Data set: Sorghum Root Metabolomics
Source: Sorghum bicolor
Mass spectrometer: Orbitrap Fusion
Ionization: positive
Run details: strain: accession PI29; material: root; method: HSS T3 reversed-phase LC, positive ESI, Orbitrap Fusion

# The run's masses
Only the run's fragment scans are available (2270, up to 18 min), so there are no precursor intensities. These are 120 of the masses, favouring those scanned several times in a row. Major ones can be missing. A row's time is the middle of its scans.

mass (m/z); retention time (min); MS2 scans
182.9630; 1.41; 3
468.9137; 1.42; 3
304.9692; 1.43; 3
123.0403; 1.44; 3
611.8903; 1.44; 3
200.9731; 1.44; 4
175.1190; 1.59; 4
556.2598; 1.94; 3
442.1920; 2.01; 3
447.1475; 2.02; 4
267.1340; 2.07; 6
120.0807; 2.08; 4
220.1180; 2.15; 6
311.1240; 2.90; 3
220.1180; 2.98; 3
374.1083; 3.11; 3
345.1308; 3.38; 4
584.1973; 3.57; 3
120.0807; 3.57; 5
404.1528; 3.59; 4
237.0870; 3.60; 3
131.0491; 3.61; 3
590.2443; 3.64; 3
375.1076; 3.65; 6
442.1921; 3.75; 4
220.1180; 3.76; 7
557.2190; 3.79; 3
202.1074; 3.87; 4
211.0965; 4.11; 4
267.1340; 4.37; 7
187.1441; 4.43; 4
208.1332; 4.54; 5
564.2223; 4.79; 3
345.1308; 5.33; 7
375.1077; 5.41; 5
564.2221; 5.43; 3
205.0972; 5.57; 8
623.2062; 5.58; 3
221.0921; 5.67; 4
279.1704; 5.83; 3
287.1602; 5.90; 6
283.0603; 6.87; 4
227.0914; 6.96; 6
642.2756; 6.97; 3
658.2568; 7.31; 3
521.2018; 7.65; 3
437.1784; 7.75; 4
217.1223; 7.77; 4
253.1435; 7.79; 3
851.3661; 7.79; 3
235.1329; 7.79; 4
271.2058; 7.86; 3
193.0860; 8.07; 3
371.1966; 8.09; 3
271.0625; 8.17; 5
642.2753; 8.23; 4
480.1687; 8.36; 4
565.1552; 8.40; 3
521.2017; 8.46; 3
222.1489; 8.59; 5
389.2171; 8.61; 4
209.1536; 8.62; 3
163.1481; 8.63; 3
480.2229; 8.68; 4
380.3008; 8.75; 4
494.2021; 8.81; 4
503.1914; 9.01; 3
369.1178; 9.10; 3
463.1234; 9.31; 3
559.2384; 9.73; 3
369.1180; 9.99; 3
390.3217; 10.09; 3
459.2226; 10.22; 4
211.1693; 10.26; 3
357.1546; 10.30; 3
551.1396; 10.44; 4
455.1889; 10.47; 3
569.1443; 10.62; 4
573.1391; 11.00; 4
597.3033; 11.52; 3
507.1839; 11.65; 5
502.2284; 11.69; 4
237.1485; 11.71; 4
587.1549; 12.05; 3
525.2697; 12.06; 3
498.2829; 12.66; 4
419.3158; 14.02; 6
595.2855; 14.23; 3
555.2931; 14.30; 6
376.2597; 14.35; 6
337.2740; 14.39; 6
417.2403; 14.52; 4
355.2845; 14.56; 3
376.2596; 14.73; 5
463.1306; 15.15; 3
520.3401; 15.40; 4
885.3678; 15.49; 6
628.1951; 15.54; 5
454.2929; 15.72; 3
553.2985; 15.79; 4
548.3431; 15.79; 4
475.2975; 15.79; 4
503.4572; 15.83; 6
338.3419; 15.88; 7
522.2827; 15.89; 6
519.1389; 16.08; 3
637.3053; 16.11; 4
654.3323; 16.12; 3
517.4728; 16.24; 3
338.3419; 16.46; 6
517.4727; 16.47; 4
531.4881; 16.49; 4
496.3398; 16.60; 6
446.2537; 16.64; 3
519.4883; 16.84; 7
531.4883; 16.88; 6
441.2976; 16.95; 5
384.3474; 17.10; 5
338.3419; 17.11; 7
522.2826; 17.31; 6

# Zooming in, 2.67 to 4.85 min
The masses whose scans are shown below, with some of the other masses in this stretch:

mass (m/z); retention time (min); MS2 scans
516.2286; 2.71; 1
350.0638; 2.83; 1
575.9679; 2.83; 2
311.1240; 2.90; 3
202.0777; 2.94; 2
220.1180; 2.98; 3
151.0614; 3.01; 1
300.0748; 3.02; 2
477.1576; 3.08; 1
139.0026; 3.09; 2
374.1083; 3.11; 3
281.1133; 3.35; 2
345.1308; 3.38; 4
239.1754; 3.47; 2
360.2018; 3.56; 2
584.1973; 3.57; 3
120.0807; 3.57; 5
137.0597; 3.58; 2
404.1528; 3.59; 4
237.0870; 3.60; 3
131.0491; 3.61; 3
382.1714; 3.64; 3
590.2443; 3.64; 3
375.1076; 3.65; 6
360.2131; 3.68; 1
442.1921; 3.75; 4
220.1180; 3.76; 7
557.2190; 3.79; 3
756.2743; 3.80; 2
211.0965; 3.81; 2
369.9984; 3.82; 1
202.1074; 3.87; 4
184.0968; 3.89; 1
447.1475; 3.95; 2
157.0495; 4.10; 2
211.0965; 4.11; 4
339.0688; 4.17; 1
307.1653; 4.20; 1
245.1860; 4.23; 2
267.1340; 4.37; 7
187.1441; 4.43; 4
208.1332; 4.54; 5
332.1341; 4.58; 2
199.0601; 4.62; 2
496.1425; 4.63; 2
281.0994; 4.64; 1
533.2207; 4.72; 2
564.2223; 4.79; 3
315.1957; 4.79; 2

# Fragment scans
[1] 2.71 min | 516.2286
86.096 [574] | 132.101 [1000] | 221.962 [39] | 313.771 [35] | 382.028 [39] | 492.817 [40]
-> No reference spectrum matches. Ranked ion formulas (unconfirmed): C20H38NO14+ 0.71. Small ions: 132.101 C6H14NO2+, 86.096 C5H12N+.

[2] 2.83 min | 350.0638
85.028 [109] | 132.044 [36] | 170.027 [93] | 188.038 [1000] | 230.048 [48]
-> Tentative composition C14H17KNO7+. This ion alone may not settle the call. Much of the strong signal is not assigned to this ion.

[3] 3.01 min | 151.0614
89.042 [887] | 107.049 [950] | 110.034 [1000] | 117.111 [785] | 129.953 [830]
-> Tentative composition C6H7N4O+. Much of the strong signal is not assigned to this ion.

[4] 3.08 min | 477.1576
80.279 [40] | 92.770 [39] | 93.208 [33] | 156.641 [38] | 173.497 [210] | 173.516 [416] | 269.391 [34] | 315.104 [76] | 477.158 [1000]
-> Ion formula C18H30NaO13+; adduct and structure open. This ion alone may not settle the call.

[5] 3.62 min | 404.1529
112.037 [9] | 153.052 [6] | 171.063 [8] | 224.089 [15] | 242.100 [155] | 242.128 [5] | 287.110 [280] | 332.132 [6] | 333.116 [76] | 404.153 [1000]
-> Ion C15H27NNaO10+, likely [M+Na]+ of C15H27NO10; structure open.

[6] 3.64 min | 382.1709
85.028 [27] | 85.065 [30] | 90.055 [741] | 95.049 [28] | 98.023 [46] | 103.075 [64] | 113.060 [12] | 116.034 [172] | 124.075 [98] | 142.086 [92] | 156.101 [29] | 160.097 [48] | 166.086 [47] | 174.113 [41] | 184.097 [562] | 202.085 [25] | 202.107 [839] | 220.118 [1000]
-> Comes out with scan 5, and together they fit one molecule, C15H27NO10, as [M+Na]+ there and [M+H]+ here. Tentatively CC(C)(COC1OC(CO)C(O)C(O)C1O)C(O)C(=O)NCCC(=O)O or a related isomer (C15H27NO10, [M+H]+). Likely class: Fatty Acyls.
Structure candidates for C15H27NO10 [M+H]+, most likely first: CC(C)(COC1OC(CO)C(O)C(O)C1O)C(O)C(=O)NCCC(=O)O (0.20); none of these (0.80)
Peaks: 90.055 C3H8NO2+; 98.023 C4H4NO2+; 103.075 C5H11O2+; 116.034 C4H6NO3+; 124.075 C7H10NO+; 142.086 C7H12NO2+; 160.097 C7H14NO3+; 166.086 C9H12NO2+; 174.113 C8H16NO3+; 184.097 C9H14NO3+; 202.107 C9H16NO4+; 220.118 C9H18NO5+

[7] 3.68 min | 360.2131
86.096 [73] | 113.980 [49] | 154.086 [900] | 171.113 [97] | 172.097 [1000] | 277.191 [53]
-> Tentative composition C16H30N3O6+.
Peaks: 86.096 C5H12N+; 154.086 C8H12NO2+; 171.113 C8H15N2O2+; 172.097 C8H14NO3+

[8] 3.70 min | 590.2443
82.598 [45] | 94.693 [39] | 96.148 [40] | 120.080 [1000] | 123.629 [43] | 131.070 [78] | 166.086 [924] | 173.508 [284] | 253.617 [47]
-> Ion formula C26H40NO14+; adduct and structure open. Likely class: Carboxylic acids and derivatives.
Peaks: 120.080 C8H10N+; 131.070 C6H11O3+; 166.086 C9H12NO2+

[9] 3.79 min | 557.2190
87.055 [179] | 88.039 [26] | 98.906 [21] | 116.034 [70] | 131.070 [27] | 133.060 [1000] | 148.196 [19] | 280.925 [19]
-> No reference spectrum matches. Ranked ion formulas (unconfirmed): C21H37N2O15+ 0.84. If right, neutral C21H36N2O15, [M+H]+. If C21H37N2O15+: assigned product ions: 133.060 C4H9N2O3+, 116.034 C4H6NO3+, 87.055 C3H7N2O+.

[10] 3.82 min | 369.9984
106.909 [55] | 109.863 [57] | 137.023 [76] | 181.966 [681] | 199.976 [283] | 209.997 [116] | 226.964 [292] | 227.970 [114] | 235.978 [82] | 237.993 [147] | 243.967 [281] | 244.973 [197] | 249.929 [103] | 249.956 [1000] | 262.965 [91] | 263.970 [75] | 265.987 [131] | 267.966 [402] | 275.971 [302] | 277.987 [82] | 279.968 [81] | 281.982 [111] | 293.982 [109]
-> Reads as inorganic or metal-containing ion.

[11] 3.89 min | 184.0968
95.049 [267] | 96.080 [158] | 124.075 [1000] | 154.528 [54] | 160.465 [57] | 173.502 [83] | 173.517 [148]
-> Ion formula C9H14NO3+; adduct and structure open. Possibly formed in the source.
Peaks: 95.049 C6H7O+ loss of C3H7NO2; 96.080 C6H10N+ loss of C3H4O3; 124.075 C7H10NO+ loss of C2H4O2

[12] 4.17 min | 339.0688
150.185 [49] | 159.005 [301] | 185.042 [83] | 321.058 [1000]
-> Ion C13H16NaO9+, likely [M+Na]+ of C13H16O9; structure open.
Peaks: 159.005 C7H4NaO3+; 185.042 C6H10NaO5+; 321.058 C13H14NaO8+ loss of H2O

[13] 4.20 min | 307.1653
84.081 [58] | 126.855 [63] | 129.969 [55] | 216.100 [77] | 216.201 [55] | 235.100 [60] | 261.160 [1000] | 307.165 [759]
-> Ion formula C16H23N2O4+; adduct and structure open.
Peaks: 84.081 C5H10N+; 216.100 C13H14NO2+ loss of C3H9NO2; 261.160 C15H21N2O2+ loss of CH2O2; 307.165 C16H23N2O4+ precursor

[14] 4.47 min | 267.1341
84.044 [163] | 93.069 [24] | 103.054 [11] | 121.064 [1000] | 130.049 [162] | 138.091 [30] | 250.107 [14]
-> Ion C13H19N2O4+, likely [M+H]+ of C13H18N2O4; structure open.
Structure candidates for C13H18N2O4 [M+H]+, most likely first: gamma-glutamyltyramine, NC(CCC(=O)NCCc1ccc(O)cc1)C(=O)O (0.56); none of these (0.44)
Peaks: 84.044 C4H6NO+; 121.064 C8H9O+; 130.049 C5H8NO3+

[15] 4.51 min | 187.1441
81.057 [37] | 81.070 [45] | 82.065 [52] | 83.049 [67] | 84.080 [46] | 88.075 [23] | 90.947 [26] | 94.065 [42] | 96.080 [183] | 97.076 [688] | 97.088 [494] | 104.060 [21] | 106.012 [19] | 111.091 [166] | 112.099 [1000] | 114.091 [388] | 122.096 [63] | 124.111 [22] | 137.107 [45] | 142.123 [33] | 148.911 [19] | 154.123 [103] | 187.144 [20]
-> Ion C9H19N2O2+, likely [M+H]+ of C9H18N2O2; structure open.
Peaks: 81.070 C6H9+; 82.065 C5H8N+; 83.049 C5H7O+; 84.080 C5H10N+; 94.065 C6H8N+; 96.080 C6H10N+ loss of C3H9NO2; 97.076 C5H9N2+ loss of C4H10O2; 111.091 C6H11N2+ loss of C3H8O2; 114.091 C6H12NO+ loss of C3H7NO; 122.096 C8H12N+; 137.107 C8H13N2+; 187.144 C9H19N2O2+ precursor

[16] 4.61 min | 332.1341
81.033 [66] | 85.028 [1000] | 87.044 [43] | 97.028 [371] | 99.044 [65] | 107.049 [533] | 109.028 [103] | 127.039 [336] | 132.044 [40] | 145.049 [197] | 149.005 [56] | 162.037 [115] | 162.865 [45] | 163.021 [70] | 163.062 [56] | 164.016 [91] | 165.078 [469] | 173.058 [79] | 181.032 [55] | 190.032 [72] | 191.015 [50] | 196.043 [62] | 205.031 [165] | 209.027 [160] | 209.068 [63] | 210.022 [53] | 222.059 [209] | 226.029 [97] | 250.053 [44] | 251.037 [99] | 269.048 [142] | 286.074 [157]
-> Ion formula C14H22NO8+; adduct and structure open. Likely class: Organooxygen compounds.
Peaks: 81.033 C5H5O+; 85.028 C4H5O2+; 87.044 C4H7O2+; 97.028 C5H5O2+; 99.044 C5H7O2+; 107.049 C7H7O+; 109.028 C6H5O2+; 127.039 C6H7O3+; 145.049 C6H9O4+; 165.078 C9H11NO2+•

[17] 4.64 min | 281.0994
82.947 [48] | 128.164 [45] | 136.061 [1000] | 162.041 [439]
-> Ion C10H13N6O4+, likely [M+H]+ of C10H12N6O4; structure open.
Peaks: 136.061 C5H6N5+; 162.041 C6H4N5O+

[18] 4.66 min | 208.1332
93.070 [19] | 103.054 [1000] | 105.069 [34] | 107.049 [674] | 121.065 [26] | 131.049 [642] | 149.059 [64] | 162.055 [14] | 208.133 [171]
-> Ion formula C12H18NO2+; adduct and structure open.
Peaks: 103.054 C8H7+; 107.049 C7H7O+; 131.049 C9H7O+; 149.059 C9H9O2+ loss of C3H9N; 208.133 C12H18NO2+ precursor

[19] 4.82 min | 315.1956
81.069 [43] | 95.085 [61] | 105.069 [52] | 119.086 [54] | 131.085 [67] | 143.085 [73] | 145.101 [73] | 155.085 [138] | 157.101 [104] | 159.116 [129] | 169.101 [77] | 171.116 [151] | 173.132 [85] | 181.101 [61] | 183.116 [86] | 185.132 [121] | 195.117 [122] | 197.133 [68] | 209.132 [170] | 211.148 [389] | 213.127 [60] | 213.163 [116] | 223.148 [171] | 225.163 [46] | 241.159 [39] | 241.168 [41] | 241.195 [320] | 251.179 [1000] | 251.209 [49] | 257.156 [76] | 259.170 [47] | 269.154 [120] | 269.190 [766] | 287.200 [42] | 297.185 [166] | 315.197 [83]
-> Ion formula C20H27O3+; adduct and structure open.
Peaks: 81.069 C6H9+; 95.085 C7H11+; 105.069 C8H9+; 119.086 C9H11+; 131.085 C10H11+; 143.085 C11H11+; 145.101 C11H13+; 155.085 C12H11+; 157.101 C12H13+; 159.116 C12H15+; 169.101 C13H13+; 171.116 C13H15+; 173.132 C13H17+; 181.101 C14H13+; 183.116 C14H15+; 185.132 C14H17+; 195.117 C15H15+; 197.133 C15H17+; 209.132 C16H17+; 211.148 C16H19+; 213.127 C15H17O+; 213.163 C16H21+; 223.148 C17H19+ loss of C3H8O3; 225.163 C17H21+ loss of C3H6O3; 241.195 C18H25+ loss of C2H2O3; 251.179 C19H23+ loss of CH2O2 + H2O; 269.190 C19H25O+ loss of CH2O2; 287.200 C19H27O2+ loss of CO; 297.185 C20H25O2+ loss of H2O; 315.197 C20H27O3+ precursor

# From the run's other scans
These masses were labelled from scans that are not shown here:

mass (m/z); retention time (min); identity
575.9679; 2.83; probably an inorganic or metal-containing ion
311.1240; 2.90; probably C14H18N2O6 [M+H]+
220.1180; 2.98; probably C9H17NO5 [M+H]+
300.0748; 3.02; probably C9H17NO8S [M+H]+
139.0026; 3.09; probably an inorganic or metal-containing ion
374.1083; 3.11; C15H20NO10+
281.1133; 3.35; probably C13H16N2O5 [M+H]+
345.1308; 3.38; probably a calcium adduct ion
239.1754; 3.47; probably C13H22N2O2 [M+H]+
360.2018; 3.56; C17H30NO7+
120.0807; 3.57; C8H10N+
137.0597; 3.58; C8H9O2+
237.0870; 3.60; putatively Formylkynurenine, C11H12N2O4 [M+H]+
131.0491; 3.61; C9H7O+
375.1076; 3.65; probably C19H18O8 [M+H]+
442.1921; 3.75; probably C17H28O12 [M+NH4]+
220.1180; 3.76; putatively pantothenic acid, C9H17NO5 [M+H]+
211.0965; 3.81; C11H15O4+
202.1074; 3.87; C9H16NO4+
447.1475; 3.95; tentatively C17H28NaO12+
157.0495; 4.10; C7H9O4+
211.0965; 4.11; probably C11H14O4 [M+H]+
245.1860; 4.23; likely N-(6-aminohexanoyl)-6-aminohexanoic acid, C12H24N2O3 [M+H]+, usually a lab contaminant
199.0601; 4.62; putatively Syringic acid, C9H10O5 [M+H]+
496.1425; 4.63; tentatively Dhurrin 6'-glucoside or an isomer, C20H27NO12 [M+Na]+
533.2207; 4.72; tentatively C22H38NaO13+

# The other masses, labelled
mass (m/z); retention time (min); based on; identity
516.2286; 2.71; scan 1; unknown
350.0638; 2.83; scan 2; tentatively C14H17KNO7+ (the spectrum may be mixed)
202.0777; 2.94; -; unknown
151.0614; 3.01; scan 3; tentatively C6H7N4O+ (the spectrum may be mixed)
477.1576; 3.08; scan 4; probably C18H30NaO13+
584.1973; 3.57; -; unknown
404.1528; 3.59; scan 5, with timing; probably [M+Na]+ of the molecule that gives 382.1714 (C15H27NO10)
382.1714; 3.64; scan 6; tentatively CC(C)(COC1OC(CO)C(O)C(O)C1O)C(O)C(=O)NCCC(=O)O or an isomer, C15H27NO10 [M+H]+
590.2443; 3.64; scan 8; C26H40NO14+
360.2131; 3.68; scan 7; tentatively C16H30N3O6+
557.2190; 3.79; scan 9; unknown
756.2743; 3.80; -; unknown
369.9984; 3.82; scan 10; probably an inorganic or metal-containing ion
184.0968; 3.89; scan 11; C9H14NO3+
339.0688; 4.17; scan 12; probably C13H16O9 [M+Na]+
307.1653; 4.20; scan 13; C16H23N2O4+
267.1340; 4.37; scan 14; probably C13H18N2O4 [M+H]+
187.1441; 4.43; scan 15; probably C9H18N2O2 [M+H]+
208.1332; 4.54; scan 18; C12H18NO2+
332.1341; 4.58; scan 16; C14H22NO8+
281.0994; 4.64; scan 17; probably C10H12N6O4 [M+H]+
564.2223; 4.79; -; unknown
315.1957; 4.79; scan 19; C20H27O3+

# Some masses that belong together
- At 3.64 min, 2 masses probably come from one molecule, tentatively CC(C)(COC1OC(CO)C(O)C(O)C1O)C(O)C(=O)NCCC(=O)O or an isomer (C15H27NO10): 382.1714 [M+H]+ and 404.1528 [M+Na]+.